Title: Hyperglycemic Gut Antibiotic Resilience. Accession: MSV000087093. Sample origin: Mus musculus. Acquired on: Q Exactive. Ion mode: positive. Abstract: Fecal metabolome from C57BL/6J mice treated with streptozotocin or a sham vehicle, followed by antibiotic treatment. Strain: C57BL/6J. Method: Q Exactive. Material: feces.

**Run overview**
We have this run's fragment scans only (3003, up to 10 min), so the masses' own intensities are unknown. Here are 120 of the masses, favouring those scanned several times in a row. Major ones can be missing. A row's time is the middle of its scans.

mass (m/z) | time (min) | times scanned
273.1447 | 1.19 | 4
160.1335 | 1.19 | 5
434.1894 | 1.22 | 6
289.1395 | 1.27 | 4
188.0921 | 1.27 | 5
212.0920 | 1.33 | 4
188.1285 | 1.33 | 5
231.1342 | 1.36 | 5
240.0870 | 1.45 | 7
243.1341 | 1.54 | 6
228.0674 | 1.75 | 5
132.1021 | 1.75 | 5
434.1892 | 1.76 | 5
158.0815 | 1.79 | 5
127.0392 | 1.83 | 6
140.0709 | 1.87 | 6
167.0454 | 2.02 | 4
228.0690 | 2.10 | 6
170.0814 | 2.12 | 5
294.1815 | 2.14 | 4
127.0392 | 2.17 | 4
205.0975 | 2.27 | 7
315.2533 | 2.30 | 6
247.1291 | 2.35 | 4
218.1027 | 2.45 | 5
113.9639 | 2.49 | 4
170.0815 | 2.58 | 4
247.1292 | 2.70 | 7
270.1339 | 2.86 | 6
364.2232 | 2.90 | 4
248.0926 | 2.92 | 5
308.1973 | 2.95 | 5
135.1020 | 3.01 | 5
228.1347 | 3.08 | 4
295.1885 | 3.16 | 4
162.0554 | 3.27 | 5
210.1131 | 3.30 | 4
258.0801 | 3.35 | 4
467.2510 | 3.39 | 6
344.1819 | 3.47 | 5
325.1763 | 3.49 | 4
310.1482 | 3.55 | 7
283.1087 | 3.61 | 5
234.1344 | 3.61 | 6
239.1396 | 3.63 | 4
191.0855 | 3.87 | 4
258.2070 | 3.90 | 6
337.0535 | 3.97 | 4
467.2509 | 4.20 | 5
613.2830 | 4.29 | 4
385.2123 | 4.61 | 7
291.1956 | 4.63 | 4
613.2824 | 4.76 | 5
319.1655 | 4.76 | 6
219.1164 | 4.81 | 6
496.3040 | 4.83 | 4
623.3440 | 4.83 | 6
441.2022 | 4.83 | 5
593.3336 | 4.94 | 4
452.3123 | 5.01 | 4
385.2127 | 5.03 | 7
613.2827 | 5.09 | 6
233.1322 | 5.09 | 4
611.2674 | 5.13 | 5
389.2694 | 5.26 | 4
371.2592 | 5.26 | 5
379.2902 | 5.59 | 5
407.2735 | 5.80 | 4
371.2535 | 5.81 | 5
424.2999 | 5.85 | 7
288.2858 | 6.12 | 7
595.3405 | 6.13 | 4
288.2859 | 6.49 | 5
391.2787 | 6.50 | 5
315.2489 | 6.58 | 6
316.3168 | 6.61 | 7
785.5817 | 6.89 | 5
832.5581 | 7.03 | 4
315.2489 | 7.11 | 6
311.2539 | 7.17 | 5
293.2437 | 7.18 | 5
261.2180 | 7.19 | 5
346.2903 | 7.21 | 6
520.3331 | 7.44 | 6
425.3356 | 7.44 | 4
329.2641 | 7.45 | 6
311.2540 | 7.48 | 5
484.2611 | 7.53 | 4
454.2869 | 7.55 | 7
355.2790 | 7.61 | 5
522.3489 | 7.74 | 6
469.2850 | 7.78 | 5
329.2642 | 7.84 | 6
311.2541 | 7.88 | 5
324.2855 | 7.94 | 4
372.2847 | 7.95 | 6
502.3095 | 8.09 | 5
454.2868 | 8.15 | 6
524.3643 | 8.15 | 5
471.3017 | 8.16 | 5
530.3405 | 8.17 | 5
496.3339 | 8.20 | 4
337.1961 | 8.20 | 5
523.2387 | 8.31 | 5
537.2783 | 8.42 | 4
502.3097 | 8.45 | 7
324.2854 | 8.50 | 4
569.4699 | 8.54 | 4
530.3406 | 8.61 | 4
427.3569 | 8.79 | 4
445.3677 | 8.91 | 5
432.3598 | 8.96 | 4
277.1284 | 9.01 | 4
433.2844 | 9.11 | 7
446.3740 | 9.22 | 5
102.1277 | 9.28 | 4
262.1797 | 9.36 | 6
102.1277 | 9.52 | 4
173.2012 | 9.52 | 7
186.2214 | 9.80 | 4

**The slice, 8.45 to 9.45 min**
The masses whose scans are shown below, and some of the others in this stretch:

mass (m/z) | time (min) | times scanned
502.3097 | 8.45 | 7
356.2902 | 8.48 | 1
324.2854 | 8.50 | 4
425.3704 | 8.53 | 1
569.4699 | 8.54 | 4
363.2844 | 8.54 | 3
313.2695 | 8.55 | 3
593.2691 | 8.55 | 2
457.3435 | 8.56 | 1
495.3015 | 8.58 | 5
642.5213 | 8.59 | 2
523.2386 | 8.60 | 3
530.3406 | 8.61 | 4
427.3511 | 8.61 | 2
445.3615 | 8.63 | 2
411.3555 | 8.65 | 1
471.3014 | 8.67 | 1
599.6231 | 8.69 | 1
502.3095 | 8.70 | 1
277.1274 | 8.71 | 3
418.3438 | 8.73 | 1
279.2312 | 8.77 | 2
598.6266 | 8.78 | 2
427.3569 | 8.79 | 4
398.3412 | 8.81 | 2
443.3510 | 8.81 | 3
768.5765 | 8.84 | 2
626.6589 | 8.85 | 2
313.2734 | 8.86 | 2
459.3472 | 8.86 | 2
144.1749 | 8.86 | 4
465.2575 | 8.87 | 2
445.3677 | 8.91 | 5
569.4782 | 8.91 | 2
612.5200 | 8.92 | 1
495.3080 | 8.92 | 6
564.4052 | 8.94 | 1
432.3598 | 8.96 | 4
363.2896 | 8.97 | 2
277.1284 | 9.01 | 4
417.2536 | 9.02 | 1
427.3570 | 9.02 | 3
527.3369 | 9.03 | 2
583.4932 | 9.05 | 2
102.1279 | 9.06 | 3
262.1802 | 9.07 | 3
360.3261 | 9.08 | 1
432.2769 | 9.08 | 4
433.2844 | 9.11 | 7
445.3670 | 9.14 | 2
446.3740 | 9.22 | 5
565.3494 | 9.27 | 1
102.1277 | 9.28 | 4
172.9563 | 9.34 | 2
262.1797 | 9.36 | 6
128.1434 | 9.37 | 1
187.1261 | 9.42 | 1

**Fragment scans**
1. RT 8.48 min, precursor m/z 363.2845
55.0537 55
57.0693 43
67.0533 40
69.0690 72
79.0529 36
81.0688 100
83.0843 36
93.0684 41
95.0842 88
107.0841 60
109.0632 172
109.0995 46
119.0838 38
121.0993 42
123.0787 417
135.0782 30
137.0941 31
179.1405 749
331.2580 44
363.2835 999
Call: By mass alone: 57.0693 C4H9+, 55.0537 C4H7+.

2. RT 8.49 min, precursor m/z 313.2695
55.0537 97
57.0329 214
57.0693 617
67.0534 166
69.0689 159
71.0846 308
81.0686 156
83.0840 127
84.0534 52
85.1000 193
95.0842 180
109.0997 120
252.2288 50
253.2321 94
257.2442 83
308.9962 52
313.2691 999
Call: By mass alone: 57.0693 C4H9+, 57.0329 C3H5O+, 55.0537 C4H7+.

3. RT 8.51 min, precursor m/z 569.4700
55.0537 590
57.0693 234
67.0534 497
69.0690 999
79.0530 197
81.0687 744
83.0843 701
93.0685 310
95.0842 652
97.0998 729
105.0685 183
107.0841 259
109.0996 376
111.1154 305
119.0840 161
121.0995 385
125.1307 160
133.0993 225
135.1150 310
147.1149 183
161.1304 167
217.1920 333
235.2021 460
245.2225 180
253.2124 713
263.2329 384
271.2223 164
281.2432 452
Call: By mass alone: 57.0693 C4H9+, 55.0537 C4H7+.

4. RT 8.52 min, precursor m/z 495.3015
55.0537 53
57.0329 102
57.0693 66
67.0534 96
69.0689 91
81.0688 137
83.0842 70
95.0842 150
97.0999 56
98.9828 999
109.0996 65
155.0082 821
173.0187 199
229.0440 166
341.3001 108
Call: By mass alone: 57.0693 C4H9+, 57.0329 C3H5O+, 55.0537 C4H7+.

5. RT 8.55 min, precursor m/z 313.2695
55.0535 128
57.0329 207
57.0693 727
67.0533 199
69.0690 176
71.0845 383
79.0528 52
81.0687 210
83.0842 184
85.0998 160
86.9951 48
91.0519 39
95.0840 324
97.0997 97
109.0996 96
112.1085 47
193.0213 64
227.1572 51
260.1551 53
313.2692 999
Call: By mass alone: 57.0693 C4H9+, 57.0329 C3H5O+, 55.0535 C4H7+.

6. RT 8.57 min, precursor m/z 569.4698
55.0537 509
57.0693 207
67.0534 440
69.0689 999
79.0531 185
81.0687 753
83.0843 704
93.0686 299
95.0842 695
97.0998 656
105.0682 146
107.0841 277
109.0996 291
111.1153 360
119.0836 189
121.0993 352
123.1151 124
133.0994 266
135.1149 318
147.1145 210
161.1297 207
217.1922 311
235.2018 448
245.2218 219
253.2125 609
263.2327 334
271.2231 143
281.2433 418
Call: By mass alone: 57.0693 C4H9+, 55.0537 C4H7+.

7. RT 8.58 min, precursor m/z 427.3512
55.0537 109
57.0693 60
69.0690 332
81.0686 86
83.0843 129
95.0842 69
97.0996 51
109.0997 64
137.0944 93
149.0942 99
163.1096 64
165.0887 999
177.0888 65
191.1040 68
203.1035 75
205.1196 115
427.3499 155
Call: By mass alone: 57.0693 C4H9+, 55.0537 C4H7+.

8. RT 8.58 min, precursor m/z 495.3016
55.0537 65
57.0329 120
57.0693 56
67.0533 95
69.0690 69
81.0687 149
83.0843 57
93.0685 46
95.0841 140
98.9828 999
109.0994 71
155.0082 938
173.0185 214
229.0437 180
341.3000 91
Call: By mass alone: 57.0693 C4H9+, 57.0329 C3H5O+, 55.0537 C4H7+.

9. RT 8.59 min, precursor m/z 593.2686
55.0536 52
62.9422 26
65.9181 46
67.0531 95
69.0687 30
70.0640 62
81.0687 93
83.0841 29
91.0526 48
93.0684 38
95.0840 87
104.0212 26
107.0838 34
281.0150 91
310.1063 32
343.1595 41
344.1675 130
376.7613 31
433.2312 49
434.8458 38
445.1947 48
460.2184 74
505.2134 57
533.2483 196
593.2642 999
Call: Losses from the precursor: C2H4O2 to 533.2483. By mass alone: 55.0536 C4H7+.

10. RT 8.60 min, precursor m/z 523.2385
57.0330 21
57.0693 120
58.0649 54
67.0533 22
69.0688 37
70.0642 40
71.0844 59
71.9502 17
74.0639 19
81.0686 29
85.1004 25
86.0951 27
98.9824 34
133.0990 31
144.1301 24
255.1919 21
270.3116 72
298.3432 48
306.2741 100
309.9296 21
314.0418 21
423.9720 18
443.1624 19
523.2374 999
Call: By mass alone: 58.0649 C3H8N+, 57.0693 C4H9+, 57.0330 C3H5O+.

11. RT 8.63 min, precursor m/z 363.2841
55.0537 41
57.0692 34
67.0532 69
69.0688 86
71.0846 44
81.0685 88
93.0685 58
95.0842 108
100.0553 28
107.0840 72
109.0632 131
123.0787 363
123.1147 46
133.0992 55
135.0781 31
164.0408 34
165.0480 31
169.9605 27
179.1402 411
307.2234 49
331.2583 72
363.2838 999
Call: Losses from the precursor: CH4O to 331.2583. By mass alone: 57.0692 C4H9+, 55.0537 C4H7+.

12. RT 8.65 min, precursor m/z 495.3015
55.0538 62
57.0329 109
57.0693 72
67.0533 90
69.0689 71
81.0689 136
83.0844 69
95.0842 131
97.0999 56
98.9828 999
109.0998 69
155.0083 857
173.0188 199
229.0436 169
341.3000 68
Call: By mass alone: 57.0693 C4H9+, 57.0329 C3H5O+, 55.0538 C4H7+.

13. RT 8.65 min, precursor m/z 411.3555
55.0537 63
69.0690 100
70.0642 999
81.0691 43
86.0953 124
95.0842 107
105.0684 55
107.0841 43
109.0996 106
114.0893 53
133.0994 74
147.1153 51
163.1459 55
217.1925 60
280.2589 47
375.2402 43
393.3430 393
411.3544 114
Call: Losses from the precursor: H2O to 393.3430. By mass alone: 55.0537 C4H7+.

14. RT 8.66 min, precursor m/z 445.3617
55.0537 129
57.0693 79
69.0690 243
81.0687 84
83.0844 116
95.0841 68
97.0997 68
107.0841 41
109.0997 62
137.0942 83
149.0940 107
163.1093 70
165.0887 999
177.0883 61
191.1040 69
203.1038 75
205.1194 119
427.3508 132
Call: Losses from the precursor: H2O to 427.3508. By mass alone: 57.0693 C4H9+, 55.0537 C4H7+.

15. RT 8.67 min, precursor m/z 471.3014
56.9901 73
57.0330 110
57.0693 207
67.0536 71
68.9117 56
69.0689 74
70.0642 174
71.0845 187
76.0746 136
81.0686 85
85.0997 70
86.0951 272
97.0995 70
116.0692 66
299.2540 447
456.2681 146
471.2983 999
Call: By mass alone: 67.0536 C5H7+, 57.0693 C4H9+, 57.0330 C3H5O+.

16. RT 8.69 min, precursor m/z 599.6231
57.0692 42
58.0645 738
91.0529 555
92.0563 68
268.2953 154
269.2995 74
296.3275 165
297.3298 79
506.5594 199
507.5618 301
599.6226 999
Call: By mass alone: 58.0645 C3H8N+, 57.0692 C4H9+.

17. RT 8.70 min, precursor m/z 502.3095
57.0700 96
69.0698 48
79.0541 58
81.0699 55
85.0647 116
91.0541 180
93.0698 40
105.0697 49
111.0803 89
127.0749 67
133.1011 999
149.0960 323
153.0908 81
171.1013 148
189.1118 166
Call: By mass alone: 149.0960 C10H13O+, 133.1011 C10H13+, 91.0541 C7H7+, 85.0647 C5H9O+, 57.0700 C4H9+. Tentative formulas, best first: C29H45NO4P+ 0.18.

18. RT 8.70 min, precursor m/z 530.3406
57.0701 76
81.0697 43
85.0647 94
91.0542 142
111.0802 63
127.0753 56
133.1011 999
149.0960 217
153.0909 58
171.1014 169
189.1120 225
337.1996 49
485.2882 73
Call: By mass alone: 149.0960 C10H13O+, 133.1011 C10H13+, 91.0542 C7H7+, 85.0647 C5H9O+, 57.0701 C4H9+. Tentative formulas, best first: C31H49NO4P+ 0.21.

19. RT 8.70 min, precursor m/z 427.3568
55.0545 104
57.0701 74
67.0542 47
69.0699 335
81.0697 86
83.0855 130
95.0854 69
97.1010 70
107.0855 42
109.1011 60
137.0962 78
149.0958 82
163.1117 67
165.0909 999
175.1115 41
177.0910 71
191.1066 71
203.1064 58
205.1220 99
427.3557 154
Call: Assigned product ions: 165.0909 C10H13O2+, 83.0855 C6H11+, 69.0699 C5H9+, 55.0545 C4H7+. Likely formula C29H46O2 ([M+H]+, ion C29H47O2+).
Structure candidates for C29H46O2 [M+H]+, most likely first:
CC(C)=CCCC(C)=CCCC(C)CCCC1(C)CCc2c(C)c(O)c(C)c(C)c2O1: 0.49
none of these: 0.51

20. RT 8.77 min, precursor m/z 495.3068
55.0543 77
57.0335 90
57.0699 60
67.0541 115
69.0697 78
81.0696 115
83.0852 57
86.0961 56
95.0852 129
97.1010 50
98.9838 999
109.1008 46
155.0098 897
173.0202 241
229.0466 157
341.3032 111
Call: Fragments: 229.0466 C6H14O7P+, 173.0202 C3H10O6P+, 155.0098 C3H8O5P+, 98.9838 H4O4P+, 95.0852 C7H11+, 81.0696 C6H9+. Likely formula C24H47O8P ([M+H]+, ion C24H48O8P+). Class: Glycerophospholipids.

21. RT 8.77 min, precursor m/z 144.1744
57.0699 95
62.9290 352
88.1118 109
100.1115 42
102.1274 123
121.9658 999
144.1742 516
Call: Losses from the precursor: C3H6 to 102.1274, C4H8 to 88.1118. Peaks explained: 102.1274 C6H16N+, 100.1115 C6H14N+, 88.1118 C5H14N+, 57.0699 C4H9+. Ion formula probably C9H22N+. Some main peaks are unassigned, so the spectrum may be mixed.

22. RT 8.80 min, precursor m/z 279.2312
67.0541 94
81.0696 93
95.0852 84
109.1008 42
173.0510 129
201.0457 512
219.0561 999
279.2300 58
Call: Assigned ions: 81.0696 C6H9+, 67.0541 C5H7+. Ion formula C18H31O2+; adduct and structure open. May be an in-source fragment.

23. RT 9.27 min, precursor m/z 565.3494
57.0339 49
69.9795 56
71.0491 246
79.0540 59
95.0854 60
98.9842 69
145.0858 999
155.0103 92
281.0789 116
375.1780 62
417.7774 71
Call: Assigned product ions: 145.0858 C7H13O3+, 71.0491 C4H7O+. Ion formula probably C28H54O9P+.

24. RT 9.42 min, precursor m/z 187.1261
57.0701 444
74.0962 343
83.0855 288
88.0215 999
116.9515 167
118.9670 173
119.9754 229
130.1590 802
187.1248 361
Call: Ion formula probably C9H19N2S+. This spectrum alone may not be enough to confirm it.
Structure candidates for C9H18N2S [M+H]+, most likely first:
3-cyclohexyl-1,1-dimethylthiourea, CN(C)C(=S)NC1CCCCC1: 0.52
none of these: 0.48

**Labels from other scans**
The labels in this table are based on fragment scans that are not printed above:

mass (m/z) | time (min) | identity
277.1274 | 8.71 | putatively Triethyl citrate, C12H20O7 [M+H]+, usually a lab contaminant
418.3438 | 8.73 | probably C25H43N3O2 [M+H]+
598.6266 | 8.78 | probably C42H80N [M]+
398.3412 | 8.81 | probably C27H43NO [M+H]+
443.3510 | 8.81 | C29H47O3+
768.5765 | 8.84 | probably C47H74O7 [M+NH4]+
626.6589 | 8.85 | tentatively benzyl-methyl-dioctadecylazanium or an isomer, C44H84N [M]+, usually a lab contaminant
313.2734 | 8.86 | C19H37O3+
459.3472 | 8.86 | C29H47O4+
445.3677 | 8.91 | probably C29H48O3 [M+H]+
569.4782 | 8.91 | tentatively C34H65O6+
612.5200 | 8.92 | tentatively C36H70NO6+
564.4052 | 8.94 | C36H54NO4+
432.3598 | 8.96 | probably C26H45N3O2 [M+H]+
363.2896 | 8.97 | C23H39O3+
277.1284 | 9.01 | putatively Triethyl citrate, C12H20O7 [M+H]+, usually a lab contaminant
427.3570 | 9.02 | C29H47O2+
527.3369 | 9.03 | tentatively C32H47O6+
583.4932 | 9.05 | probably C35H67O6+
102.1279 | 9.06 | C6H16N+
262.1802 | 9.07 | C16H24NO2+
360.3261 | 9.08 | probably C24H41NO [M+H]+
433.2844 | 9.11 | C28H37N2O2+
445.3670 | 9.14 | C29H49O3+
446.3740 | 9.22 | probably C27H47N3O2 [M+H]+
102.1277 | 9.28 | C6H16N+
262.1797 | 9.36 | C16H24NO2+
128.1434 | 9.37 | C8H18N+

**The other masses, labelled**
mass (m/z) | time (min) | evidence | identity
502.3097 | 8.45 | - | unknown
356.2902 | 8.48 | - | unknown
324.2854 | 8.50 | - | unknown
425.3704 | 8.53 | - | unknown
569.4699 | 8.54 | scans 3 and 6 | unknown
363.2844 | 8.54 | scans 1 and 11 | unknown
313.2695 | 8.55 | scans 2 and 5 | unknown
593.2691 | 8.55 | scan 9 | unknown
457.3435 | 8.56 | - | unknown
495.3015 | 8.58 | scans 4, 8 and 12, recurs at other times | unknown (perhaps background, or a peak's tail)
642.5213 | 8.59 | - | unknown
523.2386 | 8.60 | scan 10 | unknown
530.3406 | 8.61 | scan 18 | unknown
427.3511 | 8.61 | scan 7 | unknown
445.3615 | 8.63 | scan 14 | unknown
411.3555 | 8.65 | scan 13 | unknown
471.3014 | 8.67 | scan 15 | unknown
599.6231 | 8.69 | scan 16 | unknown
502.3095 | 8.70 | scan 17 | unknown
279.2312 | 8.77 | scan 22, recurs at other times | probably C18H31O2+ (perhaps background, or a peak's tail)
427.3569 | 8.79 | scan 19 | probably C29H46O2 [M+H]+
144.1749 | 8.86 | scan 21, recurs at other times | tentatively C9H22N+ (the spectrum may be mixed) (perhaps background, or a peak's tail)
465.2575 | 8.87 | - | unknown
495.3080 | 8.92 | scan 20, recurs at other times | probably C24H47O8P [M+H]+ (perhaps background, or a peak's tail)
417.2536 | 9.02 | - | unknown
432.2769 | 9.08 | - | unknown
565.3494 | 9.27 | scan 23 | tentatively C28H54O9P+
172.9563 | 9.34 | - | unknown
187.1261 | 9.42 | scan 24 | tentatively C9H19N2S+